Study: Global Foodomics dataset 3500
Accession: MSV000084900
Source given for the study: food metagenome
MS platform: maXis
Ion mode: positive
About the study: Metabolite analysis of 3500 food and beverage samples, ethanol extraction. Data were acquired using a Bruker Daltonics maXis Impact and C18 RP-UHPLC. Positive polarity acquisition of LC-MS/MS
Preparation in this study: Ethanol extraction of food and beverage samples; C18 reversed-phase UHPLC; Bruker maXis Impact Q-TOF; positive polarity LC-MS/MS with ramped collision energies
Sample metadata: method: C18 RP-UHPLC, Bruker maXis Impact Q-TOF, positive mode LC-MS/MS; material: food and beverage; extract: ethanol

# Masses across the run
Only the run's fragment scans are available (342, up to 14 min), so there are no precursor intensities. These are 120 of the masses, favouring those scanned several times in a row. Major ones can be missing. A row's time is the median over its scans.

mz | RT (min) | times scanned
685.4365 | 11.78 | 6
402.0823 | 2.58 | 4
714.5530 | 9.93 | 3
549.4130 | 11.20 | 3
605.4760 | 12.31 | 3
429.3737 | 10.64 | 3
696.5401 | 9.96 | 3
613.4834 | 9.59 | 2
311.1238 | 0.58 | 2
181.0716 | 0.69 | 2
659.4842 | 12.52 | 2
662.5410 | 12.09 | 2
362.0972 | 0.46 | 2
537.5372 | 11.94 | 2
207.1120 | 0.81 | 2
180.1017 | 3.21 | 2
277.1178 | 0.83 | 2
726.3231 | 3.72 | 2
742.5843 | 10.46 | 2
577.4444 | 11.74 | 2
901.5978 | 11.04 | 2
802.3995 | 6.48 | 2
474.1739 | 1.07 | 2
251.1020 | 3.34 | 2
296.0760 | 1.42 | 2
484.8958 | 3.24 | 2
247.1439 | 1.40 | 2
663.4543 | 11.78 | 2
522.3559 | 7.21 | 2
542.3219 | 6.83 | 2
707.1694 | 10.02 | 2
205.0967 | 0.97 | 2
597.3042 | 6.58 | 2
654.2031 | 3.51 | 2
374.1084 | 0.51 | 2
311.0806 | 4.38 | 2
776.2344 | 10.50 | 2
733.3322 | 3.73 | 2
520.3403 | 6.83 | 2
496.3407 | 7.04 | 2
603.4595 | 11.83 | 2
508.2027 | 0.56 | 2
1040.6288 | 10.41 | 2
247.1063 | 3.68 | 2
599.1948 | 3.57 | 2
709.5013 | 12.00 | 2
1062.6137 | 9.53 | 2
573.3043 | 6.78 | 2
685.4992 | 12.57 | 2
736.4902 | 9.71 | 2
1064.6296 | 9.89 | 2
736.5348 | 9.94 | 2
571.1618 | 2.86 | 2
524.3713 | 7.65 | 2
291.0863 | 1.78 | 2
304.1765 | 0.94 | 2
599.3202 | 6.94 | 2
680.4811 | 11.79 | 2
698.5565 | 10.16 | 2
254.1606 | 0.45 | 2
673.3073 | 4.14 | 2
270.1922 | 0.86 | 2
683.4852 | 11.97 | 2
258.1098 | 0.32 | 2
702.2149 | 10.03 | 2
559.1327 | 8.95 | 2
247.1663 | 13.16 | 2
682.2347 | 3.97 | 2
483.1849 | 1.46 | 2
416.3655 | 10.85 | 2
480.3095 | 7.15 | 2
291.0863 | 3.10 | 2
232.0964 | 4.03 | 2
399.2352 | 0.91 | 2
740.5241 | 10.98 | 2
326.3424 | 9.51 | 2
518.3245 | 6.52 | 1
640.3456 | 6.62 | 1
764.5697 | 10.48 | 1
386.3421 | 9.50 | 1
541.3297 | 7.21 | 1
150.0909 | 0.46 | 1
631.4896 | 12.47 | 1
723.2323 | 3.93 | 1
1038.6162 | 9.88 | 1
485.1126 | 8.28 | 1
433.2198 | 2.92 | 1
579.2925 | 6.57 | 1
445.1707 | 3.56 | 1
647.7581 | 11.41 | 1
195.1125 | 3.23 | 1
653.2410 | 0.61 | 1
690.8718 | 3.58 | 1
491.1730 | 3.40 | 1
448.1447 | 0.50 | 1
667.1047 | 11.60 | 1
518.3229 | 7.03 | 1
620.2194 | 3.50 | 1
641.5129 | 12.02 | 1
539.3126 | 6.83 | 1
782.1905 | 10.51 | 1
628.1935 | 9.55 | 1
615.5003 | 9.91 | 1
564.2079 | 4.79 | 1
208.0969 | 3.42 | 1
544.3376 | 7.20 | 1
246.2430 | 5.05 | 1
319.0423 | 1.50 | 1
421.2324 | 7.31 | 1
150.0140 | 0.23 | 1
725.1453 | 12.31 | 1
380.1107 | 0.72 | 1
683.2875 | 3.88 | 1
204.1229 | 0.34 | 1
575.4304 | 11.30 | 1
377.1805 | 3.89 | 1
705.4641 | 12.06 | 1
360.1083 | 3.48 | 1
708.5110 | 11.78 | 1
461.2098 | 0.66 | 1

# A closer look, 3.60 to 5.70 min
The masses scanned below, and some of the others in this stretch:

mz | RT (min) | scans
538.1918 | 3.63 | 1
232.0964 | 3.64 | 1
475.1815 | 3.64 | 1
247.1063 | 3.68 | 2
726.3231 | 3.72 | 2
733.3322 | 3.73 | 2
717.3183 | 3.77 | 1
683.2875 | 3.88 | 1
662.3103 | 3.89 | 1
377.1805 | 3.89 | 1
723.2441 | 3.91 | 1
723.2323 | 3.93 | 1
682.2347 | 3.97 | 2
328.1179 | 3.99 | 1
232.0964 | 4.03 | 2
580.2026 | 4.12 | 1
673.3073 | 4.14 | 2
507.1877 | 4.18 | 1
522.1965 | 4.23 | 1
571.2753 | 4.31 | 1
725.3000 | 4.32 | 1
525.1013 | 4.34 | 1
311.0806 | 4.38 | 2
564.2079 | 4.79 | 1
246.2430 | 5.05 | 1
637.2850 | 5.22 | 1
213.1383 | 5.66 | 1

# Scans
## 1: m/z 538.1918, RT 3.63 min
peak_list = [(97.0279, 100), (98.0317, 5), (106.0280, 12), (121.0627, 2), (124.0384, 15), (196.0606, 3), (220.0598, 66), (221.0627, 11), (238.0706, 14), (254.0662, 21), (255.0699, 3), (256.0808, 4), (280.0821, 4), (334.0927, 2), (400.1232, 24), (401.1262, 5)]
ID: [M+H]+ of C25H31NO12; a weak lead is O=C(OCC1(O)COC(OC2C(Oc3ccc(CCO)cc3)OC(CO)C(O)C2O)C1O)c1cccnc1 or something close to it. (p = 0.56). Class: Organooxygen compounds.
Assigned peaks: m/z 97.0279 C5H5O2+; m/z 106.0280 C6H4NO+; m/z 124.0384 C6H6NO2+; m/z 220.0598 C11H10NO4+; m/z 238.0706 C11H12NO5+; m/z 254.0662 C11H12NO6+; m/z 400.1232 C17H22NO10+

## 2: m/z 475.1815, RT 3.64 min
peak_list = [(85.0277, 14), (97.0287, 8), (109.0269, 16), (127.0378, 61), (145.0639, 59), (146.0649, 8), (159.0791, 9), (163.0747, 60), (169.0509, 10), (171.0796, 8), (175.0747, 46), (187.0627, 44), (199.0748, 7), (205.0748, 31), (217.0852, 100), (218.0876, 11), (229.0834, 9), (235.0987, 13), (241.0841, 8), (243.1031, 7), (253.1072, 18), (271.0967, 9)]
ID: Ion C21H31O12+, likely [M+H]+ of C21H30O12; structure open. (p = 0.94).
Assigned peaks: m/z 85.0277 C4H5O2+; m/z 97.0287 C5H5O2+; m/z 109.0269 C6H5O2+; m/z 127.0378 C6H7O3+; m/z 145.0639 C10H9O+; m/z 159.0791 C11H11O+; m/z 163.0747 C10H11O2+; m/z 171.0796 C12H11O+; m/z 175.0747 C11H11O2+; m/z 199.0748 C13H11O2+; m/z 217.0852 C13H13O3+; m/z 241.0841 C15H13O3+; m/z 253.1072 C13H17O5+

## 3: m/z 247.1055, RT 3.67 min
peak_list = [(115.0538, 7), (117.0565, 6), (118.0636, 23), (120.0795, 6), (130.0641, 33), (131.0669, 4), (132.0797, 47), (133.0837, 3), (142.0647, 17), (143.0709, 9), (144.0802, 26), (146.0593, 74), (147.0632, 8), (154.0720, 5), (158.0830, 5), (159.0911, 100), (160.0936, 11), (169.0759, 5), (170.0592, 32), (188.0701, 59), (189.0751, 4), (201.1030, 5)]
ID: Likely N-Acetyltryptophan, CC(=O)NC(Cc1c[nH]c2ccccc12)C(=O)O (C13H14N2O3, [M+H]+). (p = 0.84). Class: Carboxylic acids and derivatives.
Ranked candidates for C13H14N2O3 [M+H]+: N-Acetyltryptophan, CC(=O)NC(Cc1c[nH]c2ccccc12)C(=O)O 84%; not listed 16%
Assigned peaks: m/z 115.0538 C9H7+; m/z 118.0636 C8H8N+ (piece *c1c[nH]c2ccccc12); m/z 120.0795 C8H10N+; m/z 130.0641 C9H8N+ indolylmethyl (quinolinium); m/z 132.0797 C9H10N+ (piece *Cc1c[nH]c2ccccc12); m/z 142.0647 C10H8N+; m/z 144.0802 C10H10N+; m/z 146.0593 C9H8NO+; m/z 159.0911 C10H11N2+ tryptophan immonium; m/z 169.0759 C11H9N2+ (C2H6O3 lost); m/z 170.0592 C11H8NO+ (C2H7NO2 lost); m/z 188.0701 C11H10NO2+ (piece *C(Cc1c[nH]c2ccccc12)C(=O)O)

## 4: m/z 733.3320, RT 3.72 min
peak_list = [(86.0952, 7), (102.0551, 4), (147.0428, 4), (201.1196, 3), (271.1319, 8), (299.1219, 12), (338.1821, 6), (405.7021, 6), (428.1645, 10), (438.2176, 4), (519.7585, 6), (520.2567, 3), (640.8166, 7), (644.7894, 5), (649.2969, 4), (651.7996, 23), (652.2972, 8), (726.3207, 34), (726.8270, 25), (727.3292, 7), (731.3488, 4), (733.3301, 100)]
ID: Small ions: 102.0551 C4H8NO2+, 86.0952 C5H12N+.

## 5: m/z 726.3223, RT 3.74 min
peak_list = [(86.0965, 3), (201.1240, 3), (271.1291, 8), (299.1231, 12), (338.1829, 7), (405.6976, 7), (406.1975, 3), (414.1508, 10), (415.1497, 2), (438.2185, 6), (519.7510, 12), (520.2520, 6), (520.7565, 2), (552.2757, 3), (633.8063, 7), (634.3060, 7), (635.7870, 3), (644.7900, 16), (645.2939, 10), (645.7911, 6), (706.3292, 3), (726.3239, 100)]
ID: Small ions: 86.0965 C5H12N+.

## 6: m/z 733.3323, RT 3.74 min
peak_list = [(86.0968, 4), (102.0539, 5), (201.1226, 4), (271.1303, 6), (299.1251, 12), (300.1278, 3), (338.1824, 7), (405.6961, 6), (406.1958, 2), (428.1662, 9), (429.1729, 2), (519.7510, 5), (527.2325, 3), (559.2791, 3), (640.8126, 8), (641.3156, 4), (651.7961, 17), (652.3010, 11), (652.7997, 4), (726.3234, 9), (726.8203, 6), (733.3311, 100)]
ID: Small ions: 102.0539 C4H8NO2+, 86.0968 C5H12N+.

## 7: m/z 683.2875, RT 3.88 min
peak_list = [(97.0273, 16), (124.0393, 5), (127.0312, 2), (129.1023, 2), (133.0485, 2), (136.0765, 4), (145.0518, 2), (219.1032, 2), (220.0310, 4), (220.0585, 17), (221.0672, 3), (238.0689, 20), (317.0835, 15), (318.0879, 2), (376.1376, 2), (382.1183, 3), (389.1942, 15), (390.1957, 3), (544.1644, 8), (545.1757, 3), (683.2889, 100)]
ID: Ion C31H48NaO15+, likely [M+Na]+ of C31H48O15; structure open. Another ion of the same compound would help confirm this. (p = 0.74).
Assigned peaks: m/z 97.0273 C5H5O2+; m/z 133.0485 C5H9O4+; m/z 683.2889 precursor

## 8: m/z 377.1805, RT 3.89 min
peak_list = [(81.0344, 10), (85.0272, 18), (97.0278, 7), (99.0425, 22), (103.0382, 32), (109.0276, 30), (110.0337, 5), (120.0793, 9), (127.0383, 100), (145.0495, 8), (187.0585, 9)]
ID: The ion is C17H29O9+. (p = 0.93).
Ranked candidates for C17H30O10 [M+H-H2O]+: CCCC(C)OC1OC(COC(=O)CC(C)(O)CC(=O)O)C(O)C(O)C1O 11%; not listed 89%
Assigned peaks: m/z 85.0272 C4H5O2+; m/z 97.0278 C5H5O2+; m/z 103.0382 C4H7O3+; m/z 109.0276 C6H5O2+; m/z 127.0383 C6H7O3+; m/z 145.0495 C6H9O4+; m/z 187.0585 C8H11O5+

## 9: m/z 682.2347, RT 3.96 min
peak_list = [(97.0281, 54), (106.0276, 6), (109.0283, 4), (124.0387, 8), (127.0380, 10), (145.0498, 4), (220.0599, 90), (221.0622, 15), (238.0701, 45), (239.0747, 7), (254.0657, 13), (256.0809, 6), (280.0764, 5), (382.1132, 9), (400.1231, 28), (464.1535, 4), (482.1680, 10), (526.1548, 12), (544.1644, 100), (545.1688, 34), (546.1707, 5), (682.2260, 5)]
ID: Ion C31H40NO16+, likely [M+H]+ of C31H39NO16; structure open. (p = 0.82).
Assigned peaks: m/z 97.0281 C5H5O2+; m/z 106.0276 C6H4NO+; m/z 109.0283 C6H5O2+; m/z 124.0387 C6H6NO2+; m/z 127.0380 C6H7O3+; m/z 145.0498 C6H9O4+; m/z 220.0599 C11H10NO4+; m/z 238.0701 C11H12NO5+; m/z 254.0657 C11H12NO6+; m/z 256.0809 C11H14NO6+; m/z 382.1132 C17H20NO9+; m/z 400.1231 C17H22NO10+; m/z 464.1535 C22H26NO10+; m/z 482.1680 C15H32NO16+; m/z 526.1548 C23H28NO13+; m/z 544.1644 C23H30NO14+; m/z 682.2260 precursor

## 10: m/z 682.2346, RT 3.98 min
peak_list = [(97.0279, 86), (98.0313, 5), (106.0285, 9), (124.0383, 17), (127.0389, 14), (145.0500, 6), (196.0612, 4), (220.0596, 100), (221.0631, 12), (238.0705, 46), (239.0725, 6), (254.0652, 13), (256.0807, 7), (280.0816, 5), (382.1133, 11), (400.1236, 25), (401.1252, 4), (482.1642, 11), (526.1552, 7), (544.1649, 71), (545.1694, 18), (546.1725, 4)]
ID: Ion C31H40NO16+, likely [M+H]+ of C31H39NO16; structure open. (p = 0.82).
Assigned peaks: m/z 97.0279 C5H5O2+; m/z 106.0285 C6H4NO+; m/z 124.0383 C6H6NO2+; m/z 127.0389 C6H7O3+; m/z 220.0596 C11H10NO4+; m/z 238.0705 C11H12NO5+; m/z 254.0652 C11H12NO6+; m/z 256.0807 C11H14NO6+; m/z 280.0816 C13H14NO6+; m/z 382.1133 C17H20NO9+; m/z 400.1236 C17H22NO10+; m/z 482.1642 C22H28NO11+; m/z 526.1552 C23H28NO13+; m/z 544.1649 C23H30NO14+

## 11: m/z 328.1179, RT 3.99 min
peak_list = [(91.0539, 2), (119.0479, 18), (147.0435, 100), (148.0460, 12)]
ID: The ion is C18H18NO5+. (p = 1.00).
Assigned peaks: m/z 119.0479 C8H7O+; m/z 147.0435 C9H7O2+

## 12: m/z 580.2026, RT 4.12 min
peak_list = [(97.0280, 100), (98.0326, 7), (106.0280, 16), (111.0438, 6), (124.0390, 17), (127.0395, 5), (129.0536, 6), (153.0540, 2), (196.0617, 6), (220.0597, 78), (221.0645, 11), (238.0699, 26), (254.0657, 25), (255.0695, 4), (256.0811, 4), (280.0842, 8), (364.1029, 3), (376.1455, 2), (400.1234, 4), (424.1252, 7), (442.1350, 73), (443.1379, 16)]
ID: Ion C27H34NO13+, likely [M+H]+ of C27H33NO13; structure open. (p = 0.85).
Assigned peaks: m/z 97.0280 C5H5O2+; m/z 106.0280 C6H4NO+; m/z 111.0438 C6H7O2+; m/z 124.0390 C6H6NO2+; m/z 127.0395 C6H7O3+; m/z 129.0536 C6H9O3+; m/z 220.0597 C11H10NO4+; m/z 238.0699 C11H12NO5+; m/z 254.0657 C11H12NO6+; m/z 442.1350 C19H24NO11+

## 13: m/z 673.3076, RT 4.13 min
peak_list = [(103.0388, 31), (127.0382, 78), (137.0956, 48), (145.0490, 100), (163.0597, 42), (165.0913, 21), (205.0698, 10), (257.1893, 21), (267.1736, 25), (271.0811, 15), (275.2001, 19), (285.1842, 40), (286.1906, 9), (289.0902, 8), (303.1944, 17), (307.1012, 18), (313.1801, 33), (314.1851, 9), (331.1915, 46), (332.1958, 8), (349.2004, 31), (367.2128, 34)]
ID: Ion C32H49O15+, likely [M+H]+ of C32H48O15; structure open. (p = 0.81).
Assigned peaks: m/z 103.0388 C4H7O3+; m/z 127.0382 C6H7O3+; m/z 137.0956 C9H13O+; m/z 145.0490 C6H9O4+; m/z 163.0597 C6H11O5+; m/z 165.0913 C10H13O2+; m/z 205.0698 C8H13O6+; m/z 257.1893 C18H25O+; m/z 267.1736 C19H23O+; m/z 271.0811 C12H15O7+; m/z 275.2001 C18H27O2+; m/z 285.1842 C19H25O2+; m/z 289.0902 C12H17O8+; m/z 303.1944 C19H27O3+; m/z 307.1012 C12H19O9+; m/z 313.1801 C20H25O3+; m/z 349.2004 C20H29O5+

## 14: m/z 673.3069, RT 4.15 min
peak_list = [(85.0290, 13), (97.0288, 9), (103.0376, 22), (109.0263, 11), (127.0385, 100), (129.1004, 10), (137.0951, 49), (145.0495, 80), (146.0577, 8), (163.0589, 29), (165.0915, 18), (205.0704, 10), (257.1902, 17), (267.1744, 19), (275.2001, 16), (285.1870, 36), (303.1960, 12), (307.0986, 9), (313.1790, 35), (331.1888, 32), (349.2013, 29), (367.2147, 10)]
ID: Ion C32H49O15+, likely [M+H]+ of C32H48O15; structure open. (p = 0.81).
Assigned peaks: m/z 85.0290 C4H5O2+; m/z 97.0288 C5H5O2+; m/z 103.0376 C4H7O3+; m/z 127.0385 C6H7O3+; m/z 137.0951 C9H13O+; m/z 145.0495 C6H9O4+; m/z 163.0589 C6H11O5+; m/z 205.0704 C8H13O6+; m/z 257.1902 C18H25O+; m/z 267.1744 C19H23O+; m/z 275.2001 C18H27O2+; m/z 303.1960 C19H27O3+; m/z 313.1790 C20H25O3+; m/z 331.1888 C20H27O4+; m/z 349.2013 C20H29O5+

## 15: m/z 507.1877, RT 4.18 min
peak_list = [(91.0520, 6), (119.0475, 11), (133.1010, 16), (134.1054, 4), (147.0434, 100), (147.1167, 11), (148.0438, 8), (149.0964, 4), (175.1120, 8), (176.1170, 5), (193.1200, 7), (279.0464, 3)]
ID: Small ions: 147.1167 C11H15+, 133.1010 C10H13+.

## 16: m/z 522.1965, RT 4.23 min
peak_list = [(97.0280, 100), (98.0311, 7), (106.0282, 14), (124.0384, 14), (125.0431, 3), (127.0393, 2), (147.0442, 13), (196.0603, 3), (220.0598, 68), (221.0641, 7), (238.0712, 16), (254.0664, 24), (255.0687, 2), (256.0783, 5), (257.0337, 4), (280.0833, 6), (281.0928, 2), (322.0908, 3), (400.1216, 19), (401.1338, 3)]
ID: Ion C25H32NO11+, likely [M+H]+ of C25H31NO11; structure open. (p = 0.96). Class: Organooxygen compounds.
Ranked candidates for C25H31NO11 [M+H]+: O=C(OCC1(O)COC(OC2C(OCCc3ccccc3)OC(CO)C(O)C2O)C1O)c1cccnc1 (in silico) 17%; not listed 83%
Assigned peaks: m/z 97.0280 C5H5O2+; m/z 106.0282 C6H4NO+; m/z 124.0384 C6H6NO2+; m/z 147.0442 C9H7O2+; m/z 220.0598 C11H10NO4+; m/z 238.0712 C11H12NO5+; m/z 254.0664 C11H12NO6+; m/z 400.1216 C17H22NO10+

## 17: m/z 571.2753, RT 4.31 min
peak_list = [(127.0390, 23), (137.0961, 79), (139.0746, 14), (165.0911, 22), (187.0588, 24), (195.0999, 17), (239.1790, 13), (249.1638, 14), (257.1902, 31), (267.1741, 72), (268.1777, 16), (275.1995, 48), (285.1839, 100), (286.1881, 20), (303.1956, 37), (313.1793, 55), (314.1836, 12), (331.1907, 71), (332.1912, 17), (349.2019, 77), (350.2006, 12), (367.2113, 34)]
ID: Ion C28H43O12+, likely [M+H]+ of C28H42O12; structure open. (p = 0.95).
Assigned peaks: m/z 127.0390 C6H7O3+; m/z 137.0961 C9H13O+; m/z 139.0746 C8H11O2+; m/z 165.0911 C10H13O2+; m/z 187.0588 C8H11O5+; m/z 195.0999 C11H15O3+; m/z 239.1790 C18H23+; m/z 249.1638 C19H21+; m/z 257.1902 C18H25O+; m/z 267.1741 C19H23O+; m/z 275.1995 C18H27O2+; m/z 285.1839 C19H25O2+; m/z 303.1956 C19H27O3+; m/z 313.1793 C20H25O3+; m/z 331.1907 C20H27O4+; m/z 349.2019 C20H29O5+; m/z 367.2113 C20H31O6+

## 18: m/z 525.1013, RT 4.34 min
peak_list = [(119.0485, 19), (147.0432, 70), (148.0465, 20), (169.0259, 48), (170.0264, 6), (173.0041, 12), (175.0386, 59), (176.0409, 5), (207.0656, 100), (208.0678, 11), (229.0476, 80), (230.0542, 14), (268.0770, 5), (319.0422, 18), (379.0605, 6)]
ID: Ion C24H22NaO12+, likely [M+Na]+ of C24H22O12; structure open. (p = 0.96). Class: Cinnamic acids and derivatives.
Ranked candidates for C24H22O12 [M+Na]+: COc1cc(C=CC(=O)OC(C(=O)O)C(OC(=O)C=Cc2ccc(O)cc2)C(=O)O)cc(OC)c1O (in silico) 17%; not listed 83%
Assigned peaks: m/z 119.0485 C8H7O+; m/z 147.0432 C9H7O2+; m/z 169.0259 C9H6NaO2+; m/z 173.0041 C4H6NaO6+; m/z 175.0386 C10H7O3+; m/z 207.0656 C11H11O4+; m/z 230.0542 C11H11NaO4+•; m/z 379.0605 C15H16NaO10+

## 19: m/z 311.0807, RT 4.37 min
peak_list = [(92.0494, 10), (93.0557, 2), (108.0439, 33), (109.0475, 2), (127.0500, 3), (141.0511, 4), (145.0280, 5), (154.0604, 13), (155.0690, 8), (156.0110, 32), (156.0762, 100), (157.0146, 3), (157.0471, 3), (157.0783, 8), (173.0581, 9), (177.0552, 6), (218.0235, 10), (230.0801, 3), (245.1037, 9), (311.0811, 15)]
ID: Likely Sulfadimethoxine, COc1cc(NS(=O)(=O)c2ccc(N)cc2)nc(OC)n1 (C12H14N4O4S, [M+H]+). (p = 0.78). Class: Benzene and substituted derivatives.
Ranked candidates for C12H14N4O4S [M+H]+: Sulfadimethoxine, COc1cc(NS(=O)(=O)c2ccc(N)cc2)nc(OC)n1 78%; sulphamoprine, COc1cc(OC)nc(NS(=O)(=O)c2ccc(N)cc2)n1 9%; Sulfadoxine, COc1ncnc(NS(=O)(=O)c2ccc(N)cc2)c1OC 5%; not listed 8%
Assigned peaks: m/z 92.0494 C6H6N+ (piece *c1ccc(N)cc1); m/z 108.0439 C6H6NO+; m/z 145.0280 C9H5O2+; m/z 154.0604 C6H8N3O2+ (piece *Nc1cc(OC)nc(OC)n1); m/z 155.0690 C8H11O3+; m/z 156.0110 C6H6NO2S+ (piece *S(=O)(=O)c1ccc(N)cc1); m/z 156.0762 C6H10N3O2+ (piece *Nc1cc(OC)nc(OC)n1); m/z 218.0235 C6H8N3O4S+ (piece *S(=O)(=O)Nc1cc(OC)nc(OC)n1); m/z 245.1037 C12H13N4O2+ (H2O2S lost); m/z 311.0811 precursor

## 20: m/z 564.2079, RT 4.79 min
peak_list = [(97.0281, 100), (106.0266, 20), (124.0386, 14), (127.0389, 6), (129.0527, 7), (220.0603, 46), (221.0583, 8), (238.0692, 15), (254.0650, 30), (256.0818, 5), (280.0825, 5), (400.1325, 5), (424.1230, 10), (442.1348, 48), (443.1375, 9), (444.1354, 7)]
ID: Ion formula probably C27H34NO12+. (p = 0.62).
Assigned peaks: m/z 97.0281 C5H5O2+; m/z 124.0386 C6H6NO2+; m/z 127.0389 C6H7O3+; m/z 220.0603 C11H10NO4+; m/z 221.0583 C15H9O2+; m/z 238.0692 C11H12NO5+; m/z 254.0650 C11H12NO6+; m/z 256.0818 C11H14NO6+; m/z 424.1230 C19H22NO10+; m/z 442.1348 C19H24NO11+

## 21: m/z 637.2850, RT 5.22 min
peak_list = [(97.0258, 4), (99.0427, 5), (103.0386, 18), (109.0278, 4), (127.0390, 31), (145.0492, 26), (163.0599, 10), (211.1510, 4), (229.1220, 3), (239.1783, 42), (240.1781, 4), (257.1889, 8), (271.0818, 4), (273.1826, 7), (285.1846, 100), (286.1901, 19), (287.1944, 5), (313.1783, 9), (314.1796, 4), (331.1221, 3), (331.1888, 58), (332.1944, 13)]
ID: The ion is C32H45O13+. (p = 0.95).
Assigned peaks: m/z 99.0427 C5H7O2+; m/z 103.0386 C4H7O3+; m/z 109.0278 C6H5O2+; m/z 127.0390 C6H7O3+; m/z 145.0492 C6H9O4+; m/z 163.0599 C6H11O5+; m/z 239.1783 C18H23+; m/z 257.1889 C18H25O+; m/z 271.0818 C12H15O7+; m/z 273.1826 C18H25O2+; m/z 285.1846 C19H25O2+; m/z 313.1783 C20H25O3+; m/z 331.1888 C20H27O4+

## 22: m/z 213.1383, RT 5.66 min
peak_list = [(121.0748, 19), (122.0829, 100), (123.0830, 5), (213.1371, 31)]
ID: Ion C14H17N2+, likely [M+H]+ of C14H16N2; structure open. (p = 1.00).
Ranked candidates for C14H16N2 [M+H]+: 3,5-dimethyl-2-(2-phenylethyl)pyrazine, Cc1cnc(CCc2ccccc2)c(C)n1 9%; 2,5-dimethyl-3-(2-phenylethyl)pyrazine, Cc1cnc(C)c(CCc2ccccc2)n1 (in silico) 3%; not listed 88%
Assigned peaks: m/z 121.0748 C7H9N2+ (C7H8 lost); m/z 122.0829 C7H10N2+•; m/z 213.1371 precursor

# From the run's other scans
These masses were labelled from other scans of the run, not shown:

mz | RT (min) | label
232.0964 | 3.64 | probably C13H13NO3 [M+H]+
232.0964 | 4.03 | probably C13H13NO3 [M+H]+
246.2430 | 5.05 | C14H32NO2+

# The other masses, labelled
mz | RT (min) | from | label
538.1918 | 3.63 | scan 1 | tentatively O=C(OCC1(O)COC(OC2C(Oc3ccc(CCO)cc3)OC(CO)C(O)C2O)C1O)c1cccnc1 or an isomer, C25H31NO12 [M+H]+
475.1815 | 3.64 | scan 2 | probably C21H30O12 [M+H]+
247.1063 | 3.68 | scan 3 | likely N-Acetyltryptophan, C13H14N2O3 [M+H]+
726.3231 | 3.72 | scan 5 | unknown
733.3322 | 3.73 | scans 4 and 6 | unknown
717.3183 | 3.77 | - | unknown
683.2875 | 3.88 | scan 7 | probably C31H48O15 [M+Na]+
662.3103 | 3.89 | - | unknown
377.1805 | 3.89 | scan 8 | C17H29O9+
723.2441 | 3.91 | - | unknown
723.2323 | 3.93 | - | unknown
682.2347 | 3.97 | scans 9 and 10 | probably C31H39NO16 [M+H]+
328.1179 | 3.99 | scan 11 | C18H18NO5+
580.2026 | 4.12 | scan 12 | probably C27H33NO13 [M+H]+
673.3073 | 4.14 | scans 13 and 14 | probably C32H48O15 [M+H]+
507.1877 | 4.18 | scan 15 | unknown
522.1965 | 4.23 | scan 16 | probably C25H31NO11 [M+H]+
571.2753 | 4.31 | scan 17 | probably C28H42O12 [M+H]+
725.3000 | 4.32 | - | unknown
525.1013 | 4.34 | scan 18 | probably C24H22O12 [M+Na]+
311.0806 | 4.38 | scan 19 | likely Sulfadimethoxine, C12H14N4O4S [M+H]+, often an added standard
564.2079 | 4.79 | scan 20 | tentatively C27H34NO12+
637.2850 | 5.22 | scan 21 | C32H45O13+
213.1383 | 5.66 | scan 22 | probably C14H16N2 [M+H]+